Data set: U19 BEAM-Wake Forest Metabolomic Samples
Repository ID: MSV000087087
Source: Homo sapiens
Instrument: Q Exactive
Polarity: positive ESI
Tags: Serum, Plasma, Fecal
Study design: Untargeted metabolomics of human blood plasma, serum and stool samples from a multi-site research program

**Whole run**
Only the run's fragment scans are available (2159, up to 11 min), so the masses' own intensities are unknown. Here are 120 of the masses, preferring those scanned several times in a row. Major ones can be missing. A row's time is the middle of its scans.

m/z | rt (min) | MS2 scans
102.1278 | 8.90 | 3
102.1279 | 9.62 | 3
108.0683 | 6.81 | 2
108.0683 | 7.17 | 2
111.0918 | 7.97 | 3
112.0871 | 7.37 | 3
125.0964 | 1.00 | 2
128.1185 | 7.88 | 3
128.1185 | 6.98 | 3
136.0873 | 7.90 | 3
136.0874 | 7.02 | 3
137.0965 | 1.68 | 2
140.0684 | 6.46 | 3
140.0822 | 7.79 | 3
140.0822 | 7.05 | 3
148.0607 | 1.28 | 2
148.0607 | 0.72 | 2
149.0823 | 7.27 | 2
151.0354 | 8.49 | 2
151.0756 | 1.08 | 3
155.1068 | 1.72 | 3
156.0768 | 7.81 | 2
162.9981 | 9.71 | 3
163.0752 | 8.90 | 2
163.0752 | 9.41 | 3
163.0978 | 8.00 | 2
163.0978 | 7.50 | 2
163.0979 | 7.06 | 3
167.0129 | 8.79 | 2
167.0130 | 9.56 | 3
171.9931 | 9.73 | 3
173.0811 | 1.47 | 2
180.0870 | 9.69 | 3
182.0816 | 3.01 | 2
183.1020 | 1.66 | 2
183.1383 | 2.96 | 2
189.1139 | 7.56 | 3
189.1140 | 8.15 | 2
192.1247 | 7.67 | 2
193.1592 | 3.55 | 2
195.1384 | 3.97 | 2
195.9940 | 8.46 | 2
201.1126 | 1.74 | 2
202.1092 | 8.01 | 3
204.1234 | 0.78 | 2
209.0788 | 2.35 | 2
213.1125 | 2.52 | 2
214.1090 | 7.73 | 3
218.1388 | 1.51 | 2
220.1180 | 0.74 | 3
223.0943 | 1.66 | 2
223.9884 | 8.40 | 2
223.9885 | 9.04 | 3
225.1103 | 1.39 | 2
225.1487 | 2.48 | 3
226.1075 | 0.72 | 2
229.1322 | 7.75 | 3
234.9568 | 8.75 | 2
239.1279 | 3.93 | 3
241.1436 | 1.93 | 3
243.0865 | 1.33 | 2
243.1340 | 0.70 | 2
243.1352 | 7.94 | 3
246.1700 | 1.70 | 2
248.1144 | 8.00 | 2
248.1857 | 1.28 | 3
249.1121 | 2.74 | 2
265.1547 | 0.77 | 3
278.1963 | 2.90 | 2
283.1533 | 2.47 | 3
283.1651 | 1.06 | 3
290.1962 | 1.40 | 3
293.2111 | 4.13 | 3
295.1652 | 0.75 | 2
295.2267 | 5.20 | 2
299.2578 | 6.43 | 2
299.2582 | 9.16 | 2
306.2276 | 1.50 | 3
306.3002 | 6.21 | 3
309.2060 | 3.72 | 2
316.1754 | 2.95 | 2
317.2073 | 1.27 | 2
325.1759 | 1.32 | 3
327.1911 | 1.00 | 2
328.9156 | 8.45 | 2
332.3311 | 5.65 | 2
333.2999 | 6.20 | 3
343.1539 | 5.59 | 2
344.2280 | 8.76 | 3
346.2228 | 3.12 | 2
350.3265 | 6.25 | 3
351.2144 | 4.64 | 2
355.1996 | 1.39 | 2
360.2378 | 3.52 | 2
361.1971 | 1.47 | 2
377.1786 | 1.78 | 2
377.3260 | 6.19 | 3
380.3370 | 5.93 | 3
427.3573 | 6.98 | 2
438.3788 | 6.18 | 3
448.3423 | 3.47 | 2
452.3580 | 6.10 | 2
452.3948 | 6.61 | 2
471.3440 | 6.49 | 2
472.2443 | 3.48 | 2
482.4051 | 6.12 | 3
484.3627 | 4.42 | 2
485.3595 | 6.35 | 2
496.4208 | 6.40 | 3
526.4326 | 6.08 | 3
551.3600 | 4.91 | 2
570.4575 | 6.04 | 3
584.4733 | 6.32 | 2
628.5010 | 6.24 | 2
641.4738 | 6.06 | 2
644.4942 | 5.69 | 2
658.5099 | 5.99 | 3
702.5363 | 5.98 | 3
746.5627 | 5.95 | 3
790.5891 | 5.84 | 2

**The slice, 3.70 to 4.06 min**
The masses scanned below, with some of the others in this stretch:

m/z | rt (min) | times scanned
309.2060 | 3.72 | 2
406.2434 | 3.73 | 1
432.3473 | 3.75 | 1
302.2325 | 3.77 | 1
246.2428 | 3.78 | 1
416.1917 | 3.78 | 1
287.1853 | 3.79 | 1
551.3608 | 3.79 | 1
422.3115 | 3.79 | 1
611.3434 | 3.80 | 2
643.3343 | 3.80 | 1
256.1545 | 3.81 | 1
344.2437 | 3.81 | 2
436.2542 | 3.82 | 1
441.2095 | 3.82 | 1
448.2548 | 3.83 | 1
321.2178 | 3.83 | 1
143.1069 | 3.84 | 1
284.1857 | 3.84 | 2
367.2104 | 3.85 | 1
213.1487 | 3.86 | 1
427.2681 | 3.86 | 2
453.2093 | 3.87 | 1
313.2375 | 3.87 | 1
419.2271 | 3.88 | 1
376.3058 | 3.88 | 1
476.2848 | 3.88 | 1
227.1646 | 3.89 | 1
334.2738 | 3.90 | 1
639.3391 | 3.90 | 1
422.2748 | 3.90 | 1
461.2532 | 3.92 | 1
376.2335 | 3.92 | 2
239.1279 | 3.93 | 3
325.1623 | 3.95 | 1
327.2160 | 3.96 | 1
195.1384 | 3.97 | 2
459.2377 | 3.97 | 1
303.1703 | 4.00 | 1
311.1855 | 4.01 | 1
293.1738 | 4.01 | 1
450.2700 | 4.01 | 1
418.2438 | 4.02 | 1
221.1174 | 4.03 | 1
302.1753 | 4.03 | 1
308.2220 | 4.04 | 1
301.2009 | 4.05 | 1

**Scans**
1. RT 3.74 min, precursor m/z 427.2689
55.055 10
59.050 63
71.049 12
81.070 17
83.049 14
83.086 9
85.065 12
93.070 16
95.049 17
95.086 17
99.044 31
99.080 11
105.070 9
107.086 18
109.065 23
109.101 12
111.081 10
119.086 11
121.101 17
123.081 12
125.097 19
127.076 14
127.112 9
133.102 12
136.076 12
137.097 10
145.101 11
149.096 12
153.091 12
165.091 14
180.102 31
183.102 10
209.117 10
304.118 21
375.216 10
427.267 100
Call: Small ions: 125.097 C8H13O+, 109.065 C7H9O+, 107.086 C8H11+, 99.044 C5H7O2+, 59.050 C3H7O+.

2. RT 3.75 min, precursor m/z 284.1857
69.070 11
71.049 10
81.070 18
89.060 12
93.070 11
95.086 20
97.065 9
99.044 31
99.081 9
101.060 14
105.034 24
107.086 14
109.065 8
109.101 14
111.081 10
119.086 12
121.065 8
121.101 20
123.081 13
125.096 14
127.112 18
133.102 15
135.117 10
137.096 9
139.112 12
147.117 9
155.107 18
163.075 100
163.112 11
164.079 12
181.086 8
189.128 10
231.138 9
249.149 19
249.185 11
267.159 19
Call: Precursor loses NH3 to 267.159, H2O + NH3 to 249.149. Assigned product ions: 121.101 C9H13+, 105.034 C7H5O+, 99.044 C5H7O2+, 95.086 C7H11+. C15H26NO4+; most likely C15H22O4 as [M+NH4]+. No structure assigned. Class: Benzene and substituted derivatives.

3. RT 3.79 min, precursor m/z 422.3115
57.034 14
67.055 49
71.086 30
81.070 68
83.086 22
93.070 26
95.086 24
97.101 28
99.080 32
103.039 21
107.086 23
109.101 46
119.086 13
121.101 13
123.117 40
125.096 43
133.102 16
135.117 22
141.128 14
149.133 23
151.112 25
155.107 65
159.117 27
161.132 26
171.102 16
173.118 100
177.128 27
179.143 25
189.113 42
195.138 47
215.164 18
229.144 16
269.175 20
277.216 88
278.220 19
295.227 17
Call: Likely the lipid MG 18:1;O3 (C21H40O7, [M+NH4]+).

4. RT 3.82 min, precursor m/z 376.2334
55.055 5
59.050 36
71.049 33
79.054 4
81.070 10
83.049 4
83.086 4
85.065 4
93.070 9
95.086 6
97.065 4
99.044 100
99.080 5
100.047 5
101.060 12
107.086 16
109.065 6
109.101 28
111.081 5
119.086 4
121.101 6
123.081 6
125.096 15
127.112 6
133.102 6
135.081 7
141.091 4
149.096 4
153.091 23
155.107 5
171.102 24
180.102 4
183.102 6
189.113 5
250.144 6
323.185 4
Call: Fragment formulas: 99.044 C5H7O2+, 59.050 C3H7O+. C18H34NO7+; most likely C18H30O7 as [M+NH4]+. No structure assigned.

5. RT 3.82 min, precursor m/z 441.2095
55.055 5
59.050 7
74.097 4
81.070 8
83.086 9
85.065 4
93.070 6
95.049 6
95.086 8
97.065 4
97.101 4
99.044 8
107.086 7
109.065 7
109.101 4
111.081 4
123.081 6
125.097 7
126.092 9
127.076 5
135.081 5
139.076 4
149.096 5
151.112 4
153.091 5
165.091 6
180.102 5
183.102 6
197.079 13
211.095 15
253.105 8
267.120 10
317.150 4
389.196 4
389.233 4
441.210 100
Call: Best ion formula, uncertain: C20H34NaO9+.

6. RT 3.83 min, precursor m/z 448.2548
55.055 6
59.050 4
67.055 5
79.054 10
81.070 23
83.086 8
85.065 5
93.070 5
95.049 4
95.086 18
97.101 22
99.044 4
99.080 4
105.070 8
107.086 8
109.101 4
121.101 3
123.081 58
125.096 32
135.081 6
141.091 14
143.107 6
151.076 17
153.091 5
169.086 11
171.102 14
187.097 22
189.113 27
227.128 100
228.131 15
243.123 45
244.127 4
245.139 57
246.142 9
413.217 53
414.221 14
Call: Best ion formula, uncertain: C21H38NO9+.

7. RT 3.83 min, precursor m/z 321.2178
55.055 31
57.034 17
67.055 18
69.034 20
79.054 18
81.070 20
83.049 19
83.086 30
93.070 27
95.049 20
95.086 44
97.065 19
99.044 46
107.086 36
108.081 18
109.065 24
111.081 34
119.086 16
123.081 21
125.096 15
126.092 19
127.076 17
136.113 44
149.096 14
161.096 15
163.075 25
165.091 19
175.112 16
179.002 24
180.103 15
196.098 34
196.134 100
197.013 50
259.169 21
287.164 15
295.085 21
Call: Best ion formula, uncertain: C18H29N2O3+. A better scan would help confirm this.

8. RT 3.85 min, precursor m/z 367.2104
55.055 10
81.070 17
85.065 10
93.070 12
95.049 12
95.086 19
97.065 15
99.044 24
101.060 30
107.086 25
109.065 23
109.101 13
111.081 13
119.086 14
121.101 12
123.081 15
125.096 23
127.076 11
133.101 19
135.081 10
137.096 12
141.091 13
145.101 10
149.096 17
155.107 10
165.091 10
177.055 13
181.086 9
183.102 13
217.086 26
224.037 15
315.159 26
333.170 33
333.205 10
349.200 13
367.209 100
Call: Precursor loses H2O to 349.200. C18H32NaO6+; most likely C18H32O6 as [M+Na]+. No structure assigned. This ion alone may not settle the call.

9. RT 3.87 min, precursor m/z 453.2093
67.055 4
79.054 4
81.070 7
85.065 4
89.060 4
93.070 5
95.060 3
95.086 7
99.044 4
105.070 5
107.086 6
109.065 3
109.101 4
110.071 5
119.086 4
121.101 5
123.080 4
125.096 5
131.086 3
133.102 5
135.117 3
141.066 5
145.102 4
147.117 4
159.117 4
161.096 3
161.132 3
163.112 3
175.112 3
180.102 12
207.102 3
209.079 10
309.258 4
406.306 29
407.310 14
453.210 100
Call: C21H34NaO9+; most likely C21H34O9 as [M+Na]+. No structure assigned. A better scan would help confirm this.

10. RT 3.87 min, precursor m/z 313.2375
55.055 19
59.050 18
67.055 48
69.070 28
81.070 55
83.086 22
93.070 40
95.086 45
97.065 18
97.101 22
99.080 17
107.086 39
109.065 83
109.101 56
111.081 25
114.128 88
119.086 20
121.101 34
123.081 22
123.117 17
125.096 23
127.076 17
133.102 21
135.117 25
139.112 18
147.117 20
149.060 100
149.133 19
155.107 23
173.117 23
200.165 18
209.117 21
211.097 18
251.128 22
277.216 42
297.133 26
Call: Precursor loses 2 H2O to 277.216. C18H33O4+; most likely C18H32O4 as [M+H]+. No structure assigned.

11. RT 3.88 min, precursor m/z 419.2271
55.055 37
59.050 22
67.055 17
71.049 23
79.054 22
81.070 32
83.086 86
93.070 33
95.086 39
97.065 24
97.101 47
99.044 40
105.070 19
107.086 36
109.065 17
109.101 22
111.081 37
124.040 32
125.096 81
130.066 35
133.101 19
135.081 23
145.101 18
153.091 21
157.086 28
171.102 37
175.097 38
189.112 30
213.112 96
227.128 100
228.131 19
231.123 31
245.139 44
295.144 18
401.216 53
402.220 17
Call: Precursor loses H2O to 401.216. Assigned product ions: 401.216 C20H33O8+, 227.128 C12H19O4+, 213.112 C11H17O4+, 125.096 C8H13O+, 97.101 C7H13+, 83.086 C6H11+. Best ion formula, uncertain: C20H35O9+.

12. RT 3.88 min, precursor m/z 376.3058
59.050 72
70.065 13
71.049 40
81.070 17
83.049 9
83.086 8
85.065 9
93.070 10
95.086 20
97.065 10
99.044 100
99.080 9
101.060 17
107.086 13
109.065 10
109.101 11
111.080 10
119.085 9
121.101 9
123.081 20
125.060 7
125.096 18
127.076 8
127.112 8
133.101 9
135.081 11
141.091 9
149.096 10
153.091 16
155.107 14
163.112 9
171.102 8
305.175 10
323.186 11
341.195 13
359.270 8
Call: Assigned product ions: 123.081 C8H11O+, 99.044 C5H7O2+, 71.049 C4H7O+, 59.050 C3H7O+. C20H42NO5+; most likely C20H38O5 as [M+NH4]+. No structure assigned.

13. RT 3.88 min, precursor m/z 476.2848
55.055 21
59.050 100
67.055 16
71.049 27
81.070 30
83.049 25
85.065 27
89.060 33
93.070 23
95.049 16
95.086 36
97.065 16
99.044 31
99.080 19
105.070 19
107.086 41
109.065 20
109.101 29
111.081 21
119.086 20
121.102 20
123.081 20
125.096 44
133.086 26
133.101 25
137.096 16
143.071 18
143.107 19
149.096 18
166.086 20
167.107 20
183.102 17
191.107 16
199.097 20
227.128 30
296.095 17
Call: C23H42NO9+; most likely C23H38O9 as [M+NH4]+. No structure assigned.

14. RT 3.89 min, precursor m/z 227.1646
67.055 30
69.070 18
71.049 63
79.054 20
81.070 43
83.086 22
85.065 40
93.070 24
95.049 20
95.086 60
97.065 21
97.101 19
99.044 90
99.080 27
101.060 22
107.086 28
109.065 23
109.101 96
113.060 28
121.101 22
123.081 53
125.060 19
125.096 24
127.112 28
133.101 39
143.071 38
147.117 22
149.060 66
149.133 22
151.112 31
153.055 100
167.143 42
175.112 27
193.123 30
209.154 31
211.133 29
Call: Precursor loses H2O to 209.154, C2H4O2 to 167.143. Ion formula C13H23O3+; adduct and structure open.

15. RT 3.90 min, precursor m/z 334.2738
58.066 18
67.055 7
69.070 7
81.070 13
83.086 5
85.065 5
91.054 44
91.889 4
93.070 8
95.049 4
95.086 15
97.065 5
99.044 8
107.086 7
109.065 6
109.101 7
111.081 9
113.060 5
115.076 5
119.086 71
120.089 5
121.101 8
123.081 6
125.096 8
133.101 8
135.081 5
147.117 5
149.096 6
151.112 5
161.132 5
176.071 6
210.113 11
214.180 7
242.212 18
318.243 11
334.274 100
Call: Ion formula C21H36NO2+; adduct and structure open.

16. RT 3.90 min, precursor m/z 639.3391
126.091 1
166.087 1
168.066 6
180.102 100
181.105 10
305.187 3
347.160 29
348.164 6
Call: C34H47N4O8+; most likely C34H46N4O8 as [M+H]+. No structure assigned. Class: Tetrapyrroles and derivatives.

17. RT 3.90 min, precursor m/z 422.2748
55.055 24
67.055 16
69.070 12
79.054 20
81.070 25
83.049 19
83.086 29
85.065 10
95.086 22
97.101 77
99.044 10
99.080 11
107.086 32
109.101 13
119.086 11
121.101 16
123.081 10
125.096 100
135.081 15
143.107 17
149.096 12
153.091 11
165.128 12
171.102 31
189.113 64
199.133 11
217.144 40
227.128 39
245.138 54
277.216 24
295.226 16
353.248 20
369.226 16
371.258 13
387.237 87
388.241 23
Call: Best ion formula, uncertain: C20H40NO8+.

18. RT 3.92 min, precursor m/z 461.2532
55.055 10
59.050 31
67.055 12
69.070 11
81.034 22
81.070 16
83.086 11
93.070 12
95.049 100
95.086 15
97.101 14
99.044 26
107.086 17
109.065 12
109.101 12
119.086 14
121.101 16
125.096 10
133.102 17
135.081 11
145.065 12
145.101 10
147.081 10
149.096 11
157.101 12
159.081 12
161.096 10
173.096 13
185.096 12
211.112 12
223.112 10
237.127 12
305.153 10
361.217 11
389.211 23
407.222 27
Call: C26H37O7+; most likely C26H36O7 as [M+H]+. No structure assigned.

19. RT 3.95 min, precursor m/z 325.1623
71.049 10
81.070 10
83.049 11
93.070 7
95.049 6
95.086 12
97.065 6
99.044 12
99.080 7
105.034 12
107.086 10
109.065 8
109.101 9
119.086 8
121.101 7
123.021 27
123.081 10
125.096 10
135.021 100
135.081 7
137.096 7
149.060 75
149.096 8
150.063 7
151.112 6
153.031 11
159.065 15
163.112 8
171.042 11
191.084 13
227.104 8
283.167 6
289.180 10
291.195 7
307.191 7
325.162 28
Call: Best ion formula, uncertain: C15H26NaO6+. This ion alone may not settle the call.

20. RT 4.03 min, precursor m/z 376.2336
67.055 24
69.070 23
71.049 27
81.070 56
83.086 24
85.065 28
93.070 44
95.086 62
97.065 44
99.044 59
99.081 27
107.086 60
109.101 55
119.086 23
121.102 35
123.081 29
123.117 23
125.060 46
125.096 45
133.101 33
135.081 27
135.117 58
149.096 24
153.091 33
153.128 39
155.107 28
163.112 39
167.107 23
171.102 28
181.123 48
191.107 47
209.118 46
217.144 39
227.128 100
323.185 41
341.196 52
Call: C18H34NO7+; most likely C18H30O7 as [M+NH4]+. No structure assigned. A better scan would help confirm this.

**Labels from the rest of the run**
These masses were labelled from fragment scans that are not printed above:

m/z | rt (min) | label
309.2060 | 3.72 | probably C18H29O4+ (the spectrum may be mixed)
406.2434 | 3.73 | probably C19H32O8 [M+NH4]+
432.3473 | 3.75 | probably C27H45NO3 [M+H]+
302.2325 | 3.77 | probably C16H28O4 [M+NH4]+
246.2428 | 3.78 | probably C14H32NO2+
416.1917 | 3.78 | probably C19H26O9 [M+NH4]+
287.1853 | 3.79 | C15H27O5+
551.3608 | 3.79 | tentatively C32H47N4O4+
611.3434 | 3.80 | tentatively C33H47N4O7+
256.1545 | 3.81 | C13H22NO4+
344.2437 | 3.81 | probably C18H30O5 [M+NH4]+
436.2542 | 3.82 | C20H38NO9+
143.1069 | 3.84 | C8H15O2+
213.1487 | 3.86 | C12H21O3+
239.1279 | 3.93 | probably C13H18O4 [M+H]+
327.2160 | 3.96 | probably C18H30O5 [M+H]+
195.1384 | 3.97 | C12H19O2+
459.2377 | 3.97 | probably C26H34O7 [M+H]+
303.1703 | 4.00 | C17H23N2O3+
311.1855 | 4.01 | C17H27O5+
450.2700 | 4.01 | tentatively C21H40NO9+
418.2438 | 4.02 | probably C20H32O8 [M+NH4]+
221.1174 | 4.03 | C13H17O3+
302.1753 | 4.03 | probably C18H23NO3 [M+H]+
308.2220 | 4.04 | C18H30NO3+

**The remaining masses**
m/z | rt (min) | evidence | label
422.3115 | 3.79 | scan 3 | likely MG 18:1;O3, C21H40O7 [M+NH4]+
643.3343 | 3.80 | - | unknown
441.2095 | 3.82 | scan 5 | tentatively C20H34NaO9+
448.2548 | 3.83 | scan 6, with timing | probably [M+NH4]+ of the molecule that gives 453.2093 (C21H34O9)
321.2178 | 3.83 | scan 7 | tentatively C18H29N2O3+
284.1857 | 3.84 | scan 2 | probably C15H22O4 [M+NH4]+
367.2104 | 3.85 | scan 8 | probably C18H32O6 [M+Na]+
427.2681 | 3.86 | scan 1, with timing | probably [M+Na]+ of the molecule that gives 422.3115 (likely MG 18:1;O3)
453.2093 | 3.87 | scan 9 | probably C21H34O9 [M+Na]+
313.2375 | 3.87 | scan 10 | probably C18H32O4 [M+H]+
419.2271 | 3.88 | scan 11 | tentatively C20H35O9+
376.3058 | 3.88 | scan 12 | probably C20H38O5 [M+NH4]+
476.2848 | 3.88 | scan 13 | probably C23H38O9 [M+NH4]+
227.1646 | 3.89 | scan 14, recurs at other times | C13H23O3+ (perhaps background, or a peak's tail)
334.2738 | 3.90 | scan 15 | C21H36NO2+
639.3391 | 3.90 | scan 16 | probably C34H46N4O8 [M+H]+
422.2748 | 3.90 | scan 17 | tentatively C20H40NO8+
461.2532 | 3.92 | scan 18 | probably C26H36O7 [M+H]+
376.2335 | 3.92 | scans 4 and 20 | probably C18H30O7 [M+NH4]+
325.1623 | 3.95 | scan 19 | tentatively C15H26NaO6+
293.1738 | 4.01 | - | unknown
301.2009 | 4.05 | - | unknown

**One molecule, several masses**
- At 3.79 min, 2 masses probably come from one molecule, likely MG 18:1;O3 (C21H40O7): 422.3115 [M+NH4]+ and 427.2681 [M+Na]+.
- At 3.87 min, 2 masses probably come from one molecule, C21H34O9: 453.2093 [M+Na]+ and 448.2548 [M+NH4]+.